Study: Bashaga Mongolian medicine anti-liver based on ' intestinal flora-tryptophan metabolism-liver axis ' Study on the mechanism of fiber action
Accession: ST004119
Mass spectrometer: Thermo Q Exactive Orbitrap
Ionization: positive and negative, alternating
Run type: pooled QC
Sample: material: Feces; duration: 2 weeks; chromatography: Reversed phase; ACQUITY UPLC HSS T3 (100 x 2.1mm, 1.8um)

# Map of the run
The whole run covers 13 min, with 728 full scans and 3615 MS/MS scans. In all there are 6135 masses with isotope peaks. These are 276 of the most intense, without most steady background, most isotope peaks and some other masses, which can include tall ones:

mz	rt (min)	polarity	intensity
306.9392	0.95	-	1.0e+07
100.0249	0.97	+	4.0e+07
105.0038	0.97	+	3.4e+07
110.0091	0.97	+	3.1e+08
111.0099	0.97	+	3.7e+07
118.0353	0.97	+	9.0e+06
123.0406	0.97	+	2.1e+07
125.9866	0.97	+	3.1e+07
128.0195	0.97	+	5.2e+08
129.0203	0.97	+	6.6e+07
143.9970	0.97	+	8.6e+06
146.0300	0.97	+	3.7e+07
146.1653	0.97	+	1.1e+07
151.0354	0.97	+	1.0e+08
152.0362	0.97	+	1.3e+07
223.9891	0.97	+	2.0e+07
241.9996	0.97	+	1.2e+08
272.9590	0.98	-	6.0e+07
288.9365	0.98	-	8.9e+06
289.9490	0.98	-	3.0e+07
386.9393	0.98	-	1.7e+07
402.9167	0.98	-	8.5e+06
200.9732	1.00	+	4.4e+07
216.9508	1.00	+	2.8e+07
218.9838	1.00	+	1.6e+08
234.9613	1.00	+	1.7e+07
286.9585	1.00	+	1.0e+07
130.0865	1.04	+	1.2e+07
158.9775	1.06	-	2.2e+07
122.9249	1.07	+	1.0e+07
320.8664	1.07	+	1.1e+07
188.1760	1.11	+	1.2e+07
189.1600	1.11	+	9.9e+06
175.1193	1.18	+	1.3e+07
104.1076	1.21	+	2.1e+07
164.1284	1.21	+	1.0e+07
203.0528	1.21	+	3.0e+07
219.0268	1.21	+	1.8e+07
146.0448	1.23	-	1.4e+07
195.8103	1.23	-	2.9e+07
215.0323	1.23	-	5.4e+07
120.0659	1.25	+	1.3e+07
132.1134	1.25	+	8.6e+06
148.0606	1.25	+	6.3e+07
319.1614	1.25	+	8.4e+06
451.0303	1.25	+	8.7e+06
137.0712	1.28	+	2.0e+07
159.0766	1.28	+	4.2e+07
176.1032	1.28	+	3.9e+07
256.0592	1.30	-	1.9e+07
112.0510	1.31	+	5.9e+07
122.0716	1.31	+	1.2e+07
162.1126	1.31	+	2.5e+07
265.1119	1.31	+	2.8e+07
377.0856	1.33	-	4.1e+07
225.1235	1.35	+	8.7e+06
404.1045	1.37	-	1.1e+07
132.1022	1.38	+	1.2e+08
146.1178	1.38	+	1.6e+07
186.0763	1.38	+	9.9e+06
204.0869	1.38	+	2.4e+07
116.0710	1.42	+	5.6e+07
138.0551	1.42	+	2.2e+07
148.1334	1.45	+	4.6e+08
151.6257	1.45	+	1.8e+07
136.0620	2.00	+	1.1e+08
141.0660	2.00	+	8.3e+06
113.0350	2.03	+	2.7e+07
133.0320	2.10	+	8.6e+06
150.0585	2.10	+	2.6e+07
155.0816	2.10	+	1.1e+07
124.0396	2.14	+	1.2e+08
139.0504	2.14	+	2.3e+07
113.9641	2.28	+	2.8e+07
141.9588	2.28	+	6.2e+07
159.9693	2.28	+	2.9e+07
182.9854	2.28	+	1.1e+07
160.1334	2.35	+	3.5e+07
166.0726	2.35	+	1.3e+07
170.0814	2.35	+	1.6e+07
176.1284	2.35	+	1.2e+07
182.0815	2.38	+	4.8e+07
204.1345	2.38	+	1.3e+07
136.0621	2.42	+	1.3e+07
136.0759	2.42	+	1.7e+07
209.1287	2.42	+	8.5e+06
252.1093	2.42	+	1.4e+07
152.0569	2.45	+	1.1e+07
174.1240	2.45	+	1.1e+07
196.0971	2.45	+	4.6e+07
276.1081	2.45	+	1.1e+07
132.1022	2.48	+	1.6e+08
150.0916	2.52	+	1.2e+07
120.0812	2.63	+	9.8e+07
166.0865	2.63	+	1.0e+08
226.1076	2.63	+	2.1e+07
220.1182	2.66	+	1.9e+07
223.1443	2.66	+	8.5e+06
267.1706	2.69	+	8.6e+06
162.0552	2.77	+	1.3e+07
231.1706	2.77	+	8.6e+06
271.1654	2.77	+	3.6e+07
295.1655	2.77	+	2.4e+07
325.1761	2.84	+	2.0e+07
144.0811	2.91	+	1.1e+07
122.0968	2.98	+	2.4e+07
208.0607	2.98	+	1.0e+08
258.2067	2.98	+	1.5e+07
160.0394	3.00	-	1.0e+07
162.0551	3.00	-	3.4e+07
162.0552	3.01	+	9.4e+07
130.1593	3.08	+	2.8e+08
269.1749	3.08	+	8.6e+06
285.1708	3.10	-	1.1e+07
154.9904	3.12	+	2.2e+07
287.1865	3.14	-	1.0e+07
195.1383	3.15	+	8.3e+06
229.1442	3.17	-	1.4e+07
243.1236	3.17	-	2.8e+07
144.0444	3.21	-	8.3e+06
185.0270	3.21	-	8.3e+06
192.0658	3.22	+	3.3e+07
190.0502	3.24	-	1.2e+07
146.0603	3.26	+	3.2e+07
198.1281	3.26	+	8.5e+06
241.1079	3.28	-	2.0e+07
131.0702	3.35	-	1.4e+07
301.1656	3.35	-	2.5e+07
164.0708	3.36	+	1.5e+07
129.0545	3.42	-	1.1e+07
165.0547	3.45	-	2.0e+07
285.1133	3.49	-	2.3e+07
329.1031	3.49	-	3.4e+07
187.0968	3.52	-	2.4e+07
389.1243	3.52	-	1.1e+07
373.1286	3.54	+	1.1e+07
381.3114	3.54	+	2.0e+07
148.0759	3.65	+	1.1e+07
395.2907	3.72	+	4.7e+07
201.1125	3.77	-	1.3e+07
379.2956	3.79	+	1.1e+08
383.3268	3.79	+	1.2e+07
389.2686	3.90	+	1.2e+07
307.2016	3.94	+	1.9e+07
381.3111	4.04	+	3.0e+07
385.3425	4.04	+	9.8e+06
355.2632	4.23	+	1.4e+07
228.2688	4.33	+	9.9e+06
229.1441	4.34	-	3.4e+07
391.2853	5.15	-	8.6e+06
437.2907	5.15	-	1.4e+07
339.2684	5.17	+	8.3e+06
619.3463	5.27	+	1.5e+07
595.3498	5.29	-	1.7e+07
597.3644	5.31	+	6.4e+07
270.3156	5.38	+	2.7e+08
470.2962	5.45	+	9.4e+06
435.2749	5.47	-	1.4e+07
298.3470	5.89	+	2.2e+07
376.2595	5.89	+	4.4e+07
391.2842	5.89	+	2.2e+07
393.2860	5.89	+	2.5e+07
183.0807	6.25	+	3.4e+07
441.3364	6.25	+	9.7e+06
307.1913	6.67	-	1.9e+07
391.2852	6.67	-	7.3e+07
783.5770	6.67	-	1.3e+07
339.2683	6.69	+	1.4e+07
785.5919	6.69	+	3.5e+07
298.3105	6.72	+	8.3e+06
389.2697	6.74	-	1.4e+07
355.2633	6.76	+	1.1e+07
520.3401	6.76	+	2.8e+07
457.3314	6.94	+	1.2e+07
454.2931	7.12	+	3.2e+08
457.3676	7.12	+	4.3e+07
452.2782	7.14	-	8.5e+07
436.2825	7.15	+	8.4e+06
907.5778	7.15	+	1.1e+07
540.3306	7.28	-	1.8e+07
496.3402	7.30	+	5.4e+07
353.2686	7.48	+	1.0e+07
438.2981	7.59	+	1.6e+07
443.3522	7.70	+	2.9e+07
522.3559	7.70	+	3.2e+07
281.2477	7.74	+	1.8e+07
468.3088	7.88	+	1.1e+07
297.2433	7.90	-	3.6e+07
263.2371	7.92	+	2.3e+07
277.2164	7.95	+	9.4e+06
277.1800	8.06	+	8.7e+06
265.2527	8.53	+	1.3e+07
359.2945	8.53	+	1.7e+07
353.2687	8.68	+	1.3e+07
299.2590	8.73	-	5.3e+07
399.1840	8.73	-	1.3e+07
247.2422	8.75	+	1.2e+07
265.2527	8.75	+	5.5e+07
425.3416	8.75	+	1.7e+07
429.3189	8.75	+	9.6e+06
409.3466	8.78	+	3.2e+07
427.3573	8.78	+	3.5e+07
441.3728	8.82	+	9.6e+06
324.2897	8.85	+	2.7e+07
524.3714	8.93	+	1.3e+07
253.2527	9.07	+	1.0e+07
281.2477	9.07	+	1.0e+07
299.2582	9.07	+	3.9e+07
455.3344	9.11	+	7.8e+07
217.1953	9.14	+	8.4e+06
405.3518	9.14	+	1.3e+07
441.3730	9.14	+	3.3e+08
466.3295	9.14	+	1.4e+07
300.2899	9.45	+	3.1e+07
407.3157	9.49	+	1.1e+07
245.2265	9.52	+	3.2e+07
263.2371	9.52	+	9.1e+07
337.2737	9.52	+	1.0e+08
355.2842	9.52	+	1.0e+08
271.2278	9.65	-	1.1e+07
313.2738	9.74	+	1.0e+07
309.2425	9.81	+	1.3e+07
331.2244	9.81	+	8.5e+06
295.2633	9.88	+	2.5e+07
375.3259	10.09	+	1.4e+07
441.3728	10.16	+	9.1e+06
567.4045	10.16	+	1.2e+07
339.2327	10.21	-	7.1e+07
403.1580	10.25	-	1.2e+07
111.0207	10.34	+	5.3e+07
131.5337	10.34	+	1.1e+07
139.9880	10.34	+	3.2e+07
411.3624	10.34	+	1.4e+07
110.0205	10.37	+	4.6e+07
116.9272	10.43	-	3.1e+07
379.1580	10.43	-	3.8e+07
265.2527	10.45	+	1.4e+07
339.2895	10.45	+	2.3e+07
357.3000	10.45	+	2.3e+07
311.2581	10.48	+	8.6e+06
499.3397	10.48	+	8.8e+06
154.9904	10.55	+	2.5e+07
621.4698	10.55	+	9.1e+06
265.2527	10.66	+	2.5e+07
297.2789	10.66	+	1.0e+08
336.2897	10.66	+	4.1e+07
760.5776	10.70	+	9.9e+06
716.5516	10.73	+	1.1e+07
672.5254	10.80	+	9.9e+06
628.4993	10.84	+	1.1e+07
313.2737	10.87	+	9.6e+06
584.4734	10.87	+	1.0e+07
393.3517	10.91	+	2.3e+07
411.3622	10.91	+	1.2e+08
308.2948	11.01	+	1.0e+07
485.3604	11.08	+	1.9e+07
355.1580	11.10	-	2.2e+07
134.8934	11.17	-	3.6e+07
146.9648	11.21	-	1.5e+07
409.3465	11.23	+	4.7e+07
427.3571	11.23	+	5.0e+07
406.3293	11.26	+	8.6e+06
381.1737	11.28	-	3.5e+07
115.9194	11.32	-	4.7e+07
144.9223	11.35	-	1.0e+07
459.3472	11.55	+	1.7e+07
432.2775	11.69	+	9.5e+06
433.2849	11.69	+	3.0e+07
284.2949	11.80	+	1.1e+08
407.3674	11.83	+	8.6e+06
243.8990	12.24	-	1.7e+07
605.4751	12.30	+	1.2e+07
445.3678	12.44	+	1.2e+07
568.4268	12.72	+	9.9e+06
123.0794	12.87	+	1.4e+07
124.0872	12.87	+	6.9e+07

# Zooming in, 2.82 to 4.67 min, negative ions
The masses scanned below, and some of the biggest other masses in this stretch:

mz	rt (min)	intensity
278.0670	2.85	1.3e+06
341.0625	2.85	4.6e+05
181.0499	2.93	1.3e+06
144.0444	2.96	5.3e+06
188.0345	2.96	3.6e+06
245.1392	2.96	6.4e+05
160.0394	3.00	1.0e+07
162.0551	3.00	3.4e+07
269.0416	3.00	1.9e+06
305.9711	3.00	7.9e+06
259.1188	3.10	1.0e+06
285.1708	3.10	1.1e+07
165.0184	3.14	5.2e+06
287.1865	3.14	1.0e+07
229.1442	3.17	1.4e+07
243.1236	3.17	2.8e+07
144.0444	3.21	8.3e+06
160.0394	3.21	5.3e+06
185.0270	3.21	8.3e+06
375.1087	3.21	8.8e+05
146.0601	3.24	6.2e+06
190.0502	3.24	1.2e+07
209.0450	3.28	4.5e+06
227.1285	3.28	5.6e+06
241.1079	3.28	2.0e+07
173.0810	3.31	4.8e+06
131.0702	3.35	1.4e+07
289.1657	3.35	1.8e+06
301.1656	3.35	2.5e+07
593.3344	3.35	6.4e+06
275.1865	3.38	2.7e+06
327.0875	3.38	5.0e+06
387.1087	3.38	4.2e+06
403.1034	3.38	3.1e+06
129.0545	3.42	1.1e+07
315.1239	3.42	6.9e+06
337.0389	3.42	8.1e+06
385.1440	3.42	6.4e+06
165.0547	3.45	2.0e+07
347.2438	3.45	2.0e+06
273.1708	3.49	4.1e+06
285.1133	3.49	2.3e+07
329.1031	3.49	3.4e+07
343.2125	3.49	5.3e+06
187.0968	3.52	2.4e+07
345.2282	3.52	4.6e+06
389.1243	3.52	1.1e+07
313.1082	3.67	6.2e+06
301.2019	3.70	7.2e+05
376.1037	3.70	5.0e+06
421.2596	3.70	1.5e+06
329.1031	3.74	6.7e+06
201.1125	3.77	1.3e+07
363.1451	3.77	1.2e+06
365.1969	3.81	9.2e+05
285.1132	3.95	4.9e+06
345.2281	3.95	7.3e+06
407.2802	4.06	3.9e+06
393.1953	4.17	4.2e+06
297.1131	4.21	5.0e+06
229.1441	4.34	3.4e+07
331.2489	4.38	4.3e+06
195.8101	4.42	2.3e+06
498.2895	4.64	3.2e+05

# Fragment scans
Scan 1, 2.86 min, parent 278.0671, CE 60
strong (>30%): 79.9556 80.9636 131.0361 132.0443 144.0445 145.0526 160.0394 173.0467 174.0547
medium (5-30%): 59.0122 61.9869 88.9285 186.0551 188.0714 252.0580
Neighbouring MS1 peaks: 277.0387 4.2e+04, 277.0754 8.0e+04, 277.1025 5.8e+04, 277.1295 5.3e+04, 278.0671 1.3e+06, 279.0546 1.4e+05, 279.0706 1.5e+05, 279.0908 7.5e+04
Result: Low-mass fragments fit 173.0467 C7H9O5-, 145.0526 C7H5N4-, 131.0361 C5H7O4-.

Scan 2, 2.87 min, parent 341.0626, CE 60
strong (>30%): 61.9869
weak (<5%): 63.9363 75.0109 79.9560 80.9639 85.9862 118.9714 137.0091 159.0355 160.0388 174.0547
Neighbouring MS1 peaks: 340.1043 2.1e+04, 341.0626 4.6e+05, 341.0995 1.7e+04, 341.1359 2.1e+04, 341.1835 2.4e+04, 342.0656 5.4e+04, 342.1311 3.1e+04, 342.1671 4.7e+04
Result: Reads as inorganic or metal-containing ion. Confidence 0.80.

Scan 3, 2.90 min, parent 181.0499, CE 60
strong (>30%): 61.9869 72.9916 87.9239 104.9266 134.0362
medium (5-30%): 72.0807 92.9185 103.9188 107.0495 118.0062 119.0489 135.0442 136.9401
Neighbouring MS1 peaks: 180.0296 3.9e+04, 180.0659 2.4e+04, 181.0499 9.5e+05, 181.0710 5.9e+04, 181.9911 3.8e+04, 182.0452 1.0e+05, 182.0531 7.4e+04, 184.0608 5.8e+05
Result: Precursor loses CH2O2 to 135.0442. Low-mass fragments fit 134.0362 C6H4N3O-.

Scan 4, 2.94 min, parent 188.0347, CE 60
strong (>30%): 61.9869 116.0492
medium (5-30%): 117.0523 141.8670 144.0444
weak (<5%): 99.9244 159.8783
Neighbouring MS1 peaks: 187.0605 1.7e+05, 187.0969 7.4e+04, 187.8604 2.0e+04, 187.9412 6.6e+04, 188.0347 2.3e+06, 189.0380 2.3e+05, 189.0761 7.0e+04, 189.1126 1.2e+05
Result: Best ion formula, uncertain: C10H6NO3-. This ion alone may not settle the call.

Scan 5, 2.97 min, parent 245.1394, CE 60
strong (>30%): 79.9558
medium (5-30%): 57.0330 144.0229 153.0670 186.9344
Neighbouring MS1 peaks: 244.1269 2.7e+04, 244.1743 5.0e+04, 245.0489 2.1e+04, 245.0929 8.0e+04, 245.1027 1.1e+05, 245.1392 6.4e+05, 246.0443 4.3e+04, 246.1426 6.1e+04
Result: Best ion formula, uncertain: C12H21O5-. Much of the strong signal is not assigned to this ion.

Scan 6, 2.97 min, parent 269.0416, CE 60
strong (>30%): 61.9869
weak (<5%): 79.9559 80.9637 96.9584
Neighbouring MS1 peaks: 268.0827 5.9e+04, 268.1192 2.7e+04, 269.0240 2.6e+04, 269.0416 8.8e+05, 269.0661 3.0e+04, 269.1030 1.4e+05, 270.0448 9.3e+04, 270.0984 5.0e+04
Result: The ion is C10H9N2O7-. A better scan would help confirm this.

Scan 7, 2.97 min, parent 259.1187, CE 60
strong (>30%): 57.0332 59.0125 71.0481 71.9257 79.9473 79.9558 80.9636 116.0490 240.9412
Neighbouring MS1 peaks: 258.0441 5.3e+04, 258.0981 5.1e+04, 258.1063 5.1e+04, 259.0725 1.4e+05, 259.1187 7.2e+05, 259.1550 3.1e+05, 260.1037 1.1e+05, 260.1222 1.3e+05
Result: Best ion formula, uncertain: C12H19O6-. A better scan would help confirm this. Much of the strong signal is not assigned to this ion.

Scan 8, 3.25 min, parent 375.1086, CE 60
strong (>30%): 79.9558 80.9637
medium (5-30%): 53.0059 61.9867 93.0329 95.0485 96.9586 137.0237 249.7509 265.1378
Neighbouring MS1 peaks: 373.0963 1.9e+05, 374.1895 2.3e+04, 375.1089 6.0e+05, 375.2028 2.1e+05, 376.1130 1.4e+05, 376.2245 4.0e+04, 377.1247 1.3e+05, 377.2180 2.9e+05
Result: Best ion formula, uncertain: C19H19O8-. This ion alone may not settle the call. Much of the strong signal is not assigned to this ion.

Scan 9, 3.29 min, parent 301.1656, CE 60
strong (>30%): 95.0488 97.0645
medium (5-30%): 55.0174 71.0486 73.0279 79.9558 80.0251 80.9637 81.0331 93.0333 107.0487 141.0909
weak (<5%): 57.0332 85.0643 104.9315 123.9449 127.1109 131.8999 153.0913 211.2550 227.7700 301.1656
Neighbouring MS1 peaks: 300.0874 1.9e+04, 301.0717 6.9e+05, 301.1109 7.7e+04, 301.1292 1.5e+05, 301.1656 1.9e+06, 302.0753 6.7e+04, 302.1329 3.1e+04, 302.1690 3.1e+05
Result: C15H25O6-; most likely C15H26O6 as [M-H]-. No structure assigned.

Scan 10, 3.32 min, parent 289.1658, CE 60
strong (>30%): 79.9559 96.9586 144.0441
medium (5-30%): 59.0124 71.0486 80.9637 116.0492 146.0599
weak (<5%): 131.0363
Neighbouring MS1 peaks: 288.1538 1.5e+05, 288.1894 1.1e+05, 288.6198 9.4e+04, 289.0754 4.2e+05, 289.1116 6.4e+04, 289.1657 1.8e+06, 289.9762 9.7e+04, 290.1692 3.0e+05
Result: Best ion formula, uncertain: C14H25O6-. A better scan would help confirm this. Much of the strong signal is not assigned to this ion.

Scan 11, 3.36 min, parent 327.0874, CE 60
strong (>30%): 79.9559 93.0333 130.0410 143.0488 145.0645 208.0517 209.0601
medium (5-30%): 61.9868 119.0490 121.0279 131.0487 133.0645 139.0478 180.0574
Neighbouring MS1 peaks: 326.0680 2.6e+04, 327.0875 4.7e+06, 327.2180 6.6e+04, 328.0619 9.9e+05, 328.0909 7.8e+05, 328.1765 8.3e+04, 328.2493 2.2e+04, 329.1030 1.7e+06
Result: C18H15O6-; most likely C18H16O6 as [M-H]-. No structure assigned.

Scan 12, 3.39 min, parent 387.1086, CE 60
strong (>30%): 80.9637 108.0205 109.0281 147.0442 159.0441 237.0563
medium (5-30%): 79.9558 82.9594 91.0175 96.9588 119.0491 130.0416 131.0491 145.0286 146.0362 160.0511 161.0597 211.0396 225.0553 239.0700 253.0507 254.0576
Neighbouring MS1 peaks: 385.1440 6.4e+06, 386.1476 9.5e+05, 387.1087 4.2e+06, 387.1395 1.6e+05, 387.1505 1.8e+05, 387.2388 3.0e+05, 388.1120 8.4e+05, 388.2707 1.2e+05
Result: Best ion formula, uncertain: C20H19O8-. This ion alone may not settle the call.

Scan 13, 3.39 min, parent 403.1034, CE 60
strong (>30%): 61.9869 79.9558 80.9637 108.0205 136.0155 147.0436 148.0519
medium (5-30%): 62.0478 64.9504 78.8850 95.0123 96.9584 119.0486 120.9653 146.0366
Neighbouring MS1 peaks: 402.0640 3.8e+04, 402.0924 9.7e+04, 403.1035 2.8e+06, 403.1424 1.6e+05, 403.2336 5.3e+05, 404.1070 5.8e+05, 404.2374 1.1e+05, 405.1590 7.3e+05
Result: Best ion formula, uncertain: C20H19O9-. This ion alone may not settle the call. Much of the strong signal is not assigned to this ion.

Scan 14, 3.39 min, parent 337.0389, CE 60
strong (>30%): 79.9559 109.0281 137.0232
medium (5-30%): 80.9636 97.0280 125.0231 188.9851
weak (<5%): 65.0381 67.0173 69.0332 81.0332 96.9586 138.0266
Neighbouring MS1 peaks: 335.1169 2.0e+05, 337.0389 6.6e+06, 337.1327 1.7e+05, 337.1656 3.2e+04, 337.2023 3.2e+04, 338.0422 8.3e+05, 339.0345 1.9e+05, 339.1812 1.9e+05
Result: C15H13O7S-; most likely C15H14O7S as [M-H]-. No structure assigned.

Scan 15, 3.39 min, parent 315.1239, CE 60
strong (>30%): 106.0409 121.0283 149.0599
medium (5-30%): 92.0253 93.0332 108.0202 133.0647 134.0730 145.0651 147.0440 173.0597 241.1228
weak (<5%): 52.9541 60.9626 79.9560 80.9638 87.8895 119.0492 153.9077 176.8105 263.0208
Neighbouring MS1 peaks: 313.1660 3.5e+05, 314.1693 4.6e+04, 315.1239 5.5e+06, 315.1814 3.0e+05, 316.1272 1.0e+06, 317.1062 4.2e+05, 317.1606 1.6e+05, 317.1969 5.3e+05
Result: Best ion formula, uncertain: C18H19O5-.

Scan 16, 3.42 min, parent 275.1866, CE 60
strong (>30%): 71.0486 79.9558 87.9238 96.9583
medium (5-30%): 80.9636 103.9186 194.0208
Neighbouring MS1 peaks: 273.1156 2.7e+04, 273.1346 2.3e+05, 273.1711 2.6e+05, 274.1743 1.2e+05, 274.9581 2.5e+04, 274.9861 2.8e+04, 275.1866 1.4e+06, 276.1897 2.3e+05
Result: Best ion formula, uncertain: C14H27O5-. A better scan would help confirm this. Much of the strong signal is not assigned to this ion.

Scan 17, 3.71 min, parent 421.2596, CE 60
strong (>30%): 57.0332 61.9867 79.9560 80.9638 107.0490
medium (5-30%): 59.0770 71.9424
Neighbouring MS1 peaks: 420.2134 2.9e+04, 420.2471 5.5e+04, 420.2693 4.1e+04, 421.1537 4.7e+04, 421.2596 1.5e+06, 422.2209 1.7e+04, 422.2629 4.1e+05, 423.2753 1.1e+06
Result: Best ion formula, uncertain: C24H37O6-. A better scan would help confirm this. Much of the strong signal is not assigned to this ion.

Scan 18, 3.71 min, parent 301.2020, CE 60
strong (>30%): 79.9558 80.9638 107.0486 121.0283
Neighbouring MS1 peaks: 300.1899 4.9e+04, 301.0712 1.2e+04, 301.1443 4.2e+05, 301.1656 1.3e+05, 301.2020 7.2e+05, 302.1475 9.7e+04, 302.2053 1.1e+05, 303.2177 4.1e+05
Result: Best ion formula, uncertain: C16H29O5-. Much of the strong signal is not assigned to this ion.

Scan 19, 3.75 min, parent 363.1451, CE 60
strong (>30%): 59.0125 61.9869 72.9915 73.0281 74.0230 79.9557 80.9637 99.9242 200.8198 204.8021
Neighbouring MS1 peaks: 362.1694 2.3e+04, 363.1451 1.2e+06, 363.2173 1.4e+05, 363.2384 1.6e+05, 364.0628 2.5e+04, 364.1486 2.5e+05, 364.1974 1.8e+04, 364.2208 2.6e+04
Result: Best ion formula, uncertain: C19H23O7-. Much of the strong signal is not assigned to this ion.

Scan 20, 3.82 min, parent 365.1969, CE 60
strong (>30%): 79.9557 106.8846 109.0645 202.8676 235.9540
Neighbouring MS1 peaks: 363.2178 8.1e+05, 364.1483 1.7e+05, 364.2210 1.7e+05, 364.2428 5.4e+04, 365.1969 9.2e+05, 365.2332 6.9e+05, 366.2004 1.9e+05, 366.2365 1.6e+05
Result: Best ion formula, uncertain: C20H29O6-. Much of the strong signal is not assigned to this ion.

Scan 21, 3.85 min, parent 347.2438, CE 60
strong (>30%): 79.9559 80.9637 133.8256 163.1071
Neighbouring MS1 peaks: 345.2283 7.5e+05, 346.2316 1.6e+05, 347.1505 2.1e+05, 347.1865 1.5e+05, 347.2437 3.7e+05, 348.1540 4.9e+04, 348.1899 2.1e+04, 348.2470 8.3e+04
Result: Best ion formula, uncertain: C18H35O6-. Much of the strong signal is not assigned to this ion. The spectrum may be mixed.

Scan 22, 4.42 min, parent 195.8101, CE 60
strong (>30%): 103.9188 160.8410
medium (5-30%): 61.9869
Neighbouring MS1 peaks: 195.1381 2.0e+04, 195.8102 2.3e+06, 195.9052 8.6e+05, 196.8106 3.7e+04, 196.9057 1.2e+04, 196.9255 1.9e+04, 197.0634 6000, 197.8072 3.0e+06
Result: Reads as inorganic or metal-containing ion. A better scan would help confirm this. Confidence 0.78.

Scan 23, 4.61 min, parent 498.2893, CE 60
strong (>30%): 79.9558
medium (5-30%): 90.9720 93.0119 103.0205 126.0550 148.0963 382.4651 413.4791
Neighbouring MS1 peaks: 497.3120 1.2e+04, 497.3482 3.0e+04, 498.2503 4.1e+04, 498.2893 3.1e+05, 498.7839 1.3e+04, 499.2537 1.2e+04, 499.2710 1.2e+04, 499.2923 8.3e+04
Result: Best ion formula, uncertain: C26H44NO6S-. Much of the strong signal is not assigned to this ion.

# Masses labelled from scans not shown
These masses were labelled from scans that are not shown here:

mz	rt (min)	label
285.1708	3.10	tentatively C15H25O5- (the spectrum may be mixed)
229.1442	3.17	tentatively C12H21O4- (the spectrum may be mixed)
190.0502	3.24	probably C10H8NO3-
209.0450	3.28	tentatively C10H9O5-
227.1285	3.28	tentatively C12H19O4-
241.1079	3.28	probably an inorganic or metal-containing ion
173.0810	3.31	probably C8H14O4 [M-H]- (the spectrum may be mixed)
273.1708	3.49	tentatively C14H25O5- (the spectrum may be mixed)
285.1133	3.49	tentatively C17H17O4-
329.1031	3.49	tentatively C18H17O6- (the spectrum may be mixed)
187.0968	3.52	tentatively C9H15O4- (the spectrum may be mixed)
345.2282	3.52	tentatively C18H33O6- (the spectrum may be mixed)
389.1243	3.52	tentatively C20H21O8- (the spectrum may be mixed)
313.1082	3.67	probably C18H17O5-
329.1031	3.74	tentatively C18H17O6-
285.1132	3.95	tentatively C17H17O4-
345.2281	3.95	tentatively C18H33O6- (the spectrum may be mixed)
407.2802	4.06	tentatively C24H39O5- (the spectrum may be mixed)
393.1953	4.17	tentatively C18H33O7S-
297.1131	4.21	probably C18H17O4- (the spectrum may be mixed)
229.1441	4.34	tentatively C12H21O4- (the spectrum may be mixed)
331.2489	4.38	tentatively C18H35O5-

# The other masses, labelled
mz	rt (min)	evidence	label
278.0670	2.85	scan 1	unlabelled
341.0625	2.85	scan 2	probably an inorganic or metal-containing ion
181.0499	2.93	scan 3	unlabelled
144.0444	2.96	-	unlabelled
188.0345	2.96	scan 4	tentatively C10H6NO3-
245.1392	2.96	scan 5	tentatively C12H21O5- (the spectrum may be mixed)
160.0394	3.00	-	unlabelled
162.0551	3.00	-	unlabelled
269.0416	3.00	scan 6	probably C10H9N2O7-
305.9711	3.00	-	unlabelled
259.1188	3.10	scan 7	tentatively C12H19O6- (the spectrum may be mixed)
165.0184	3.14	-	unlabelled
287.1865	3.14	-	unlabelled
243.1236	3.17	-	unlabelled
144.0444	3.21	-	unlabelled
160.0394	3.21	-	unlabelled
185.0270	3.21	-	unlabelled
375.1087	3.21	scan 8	tentatively C19H19O8- (the spectrum may be mixed)
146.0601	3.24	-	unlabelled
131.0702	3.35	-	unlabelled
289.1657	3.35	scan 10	tentatively C14H25O6- (the spectrum may be mixed)
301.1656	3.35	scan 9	probably C15H26O6 [M-H]-
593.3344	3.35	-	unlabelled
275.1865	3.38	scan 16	tentatively C14H27O5- (the spectrum may be mixed)
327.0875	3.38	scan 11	probably C18H16O6 [M-H]-
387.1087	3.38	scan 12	tentatively C20H19O8-
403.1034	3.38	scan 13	tentatively C20H19O9- (the spectrum may be mixed)
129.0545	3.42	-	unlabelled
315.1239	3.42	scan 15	tentatively C18H19O5-
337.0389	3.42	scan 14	probably C15H14O7S [M-H]-
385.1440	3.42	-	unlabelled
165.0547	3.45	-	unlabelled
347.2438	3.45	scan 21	tentatively C18H35O6- (the spectrum may be mixed)
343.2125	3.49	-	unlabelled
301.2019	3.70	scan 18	tentatively C16H29O5- (the spectrum may be mixed)
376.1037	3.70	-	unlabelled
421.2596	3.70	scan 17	tentatively C24H37O6- (the spectrum may be mixed)
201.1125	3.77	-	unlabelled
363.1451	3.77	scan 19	tentatively C19H23O7- (the spectrum may be mixed)
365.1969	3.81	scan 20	tentatively C20H29O6- (the spectrum may be mixed)
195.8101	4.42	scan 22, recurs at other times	probably an inorganic or metal-containing ion (perhaps background, or a peak's tail)
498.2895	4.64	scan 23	tentatively C26H44NO6S- (the spectrum may be mixed)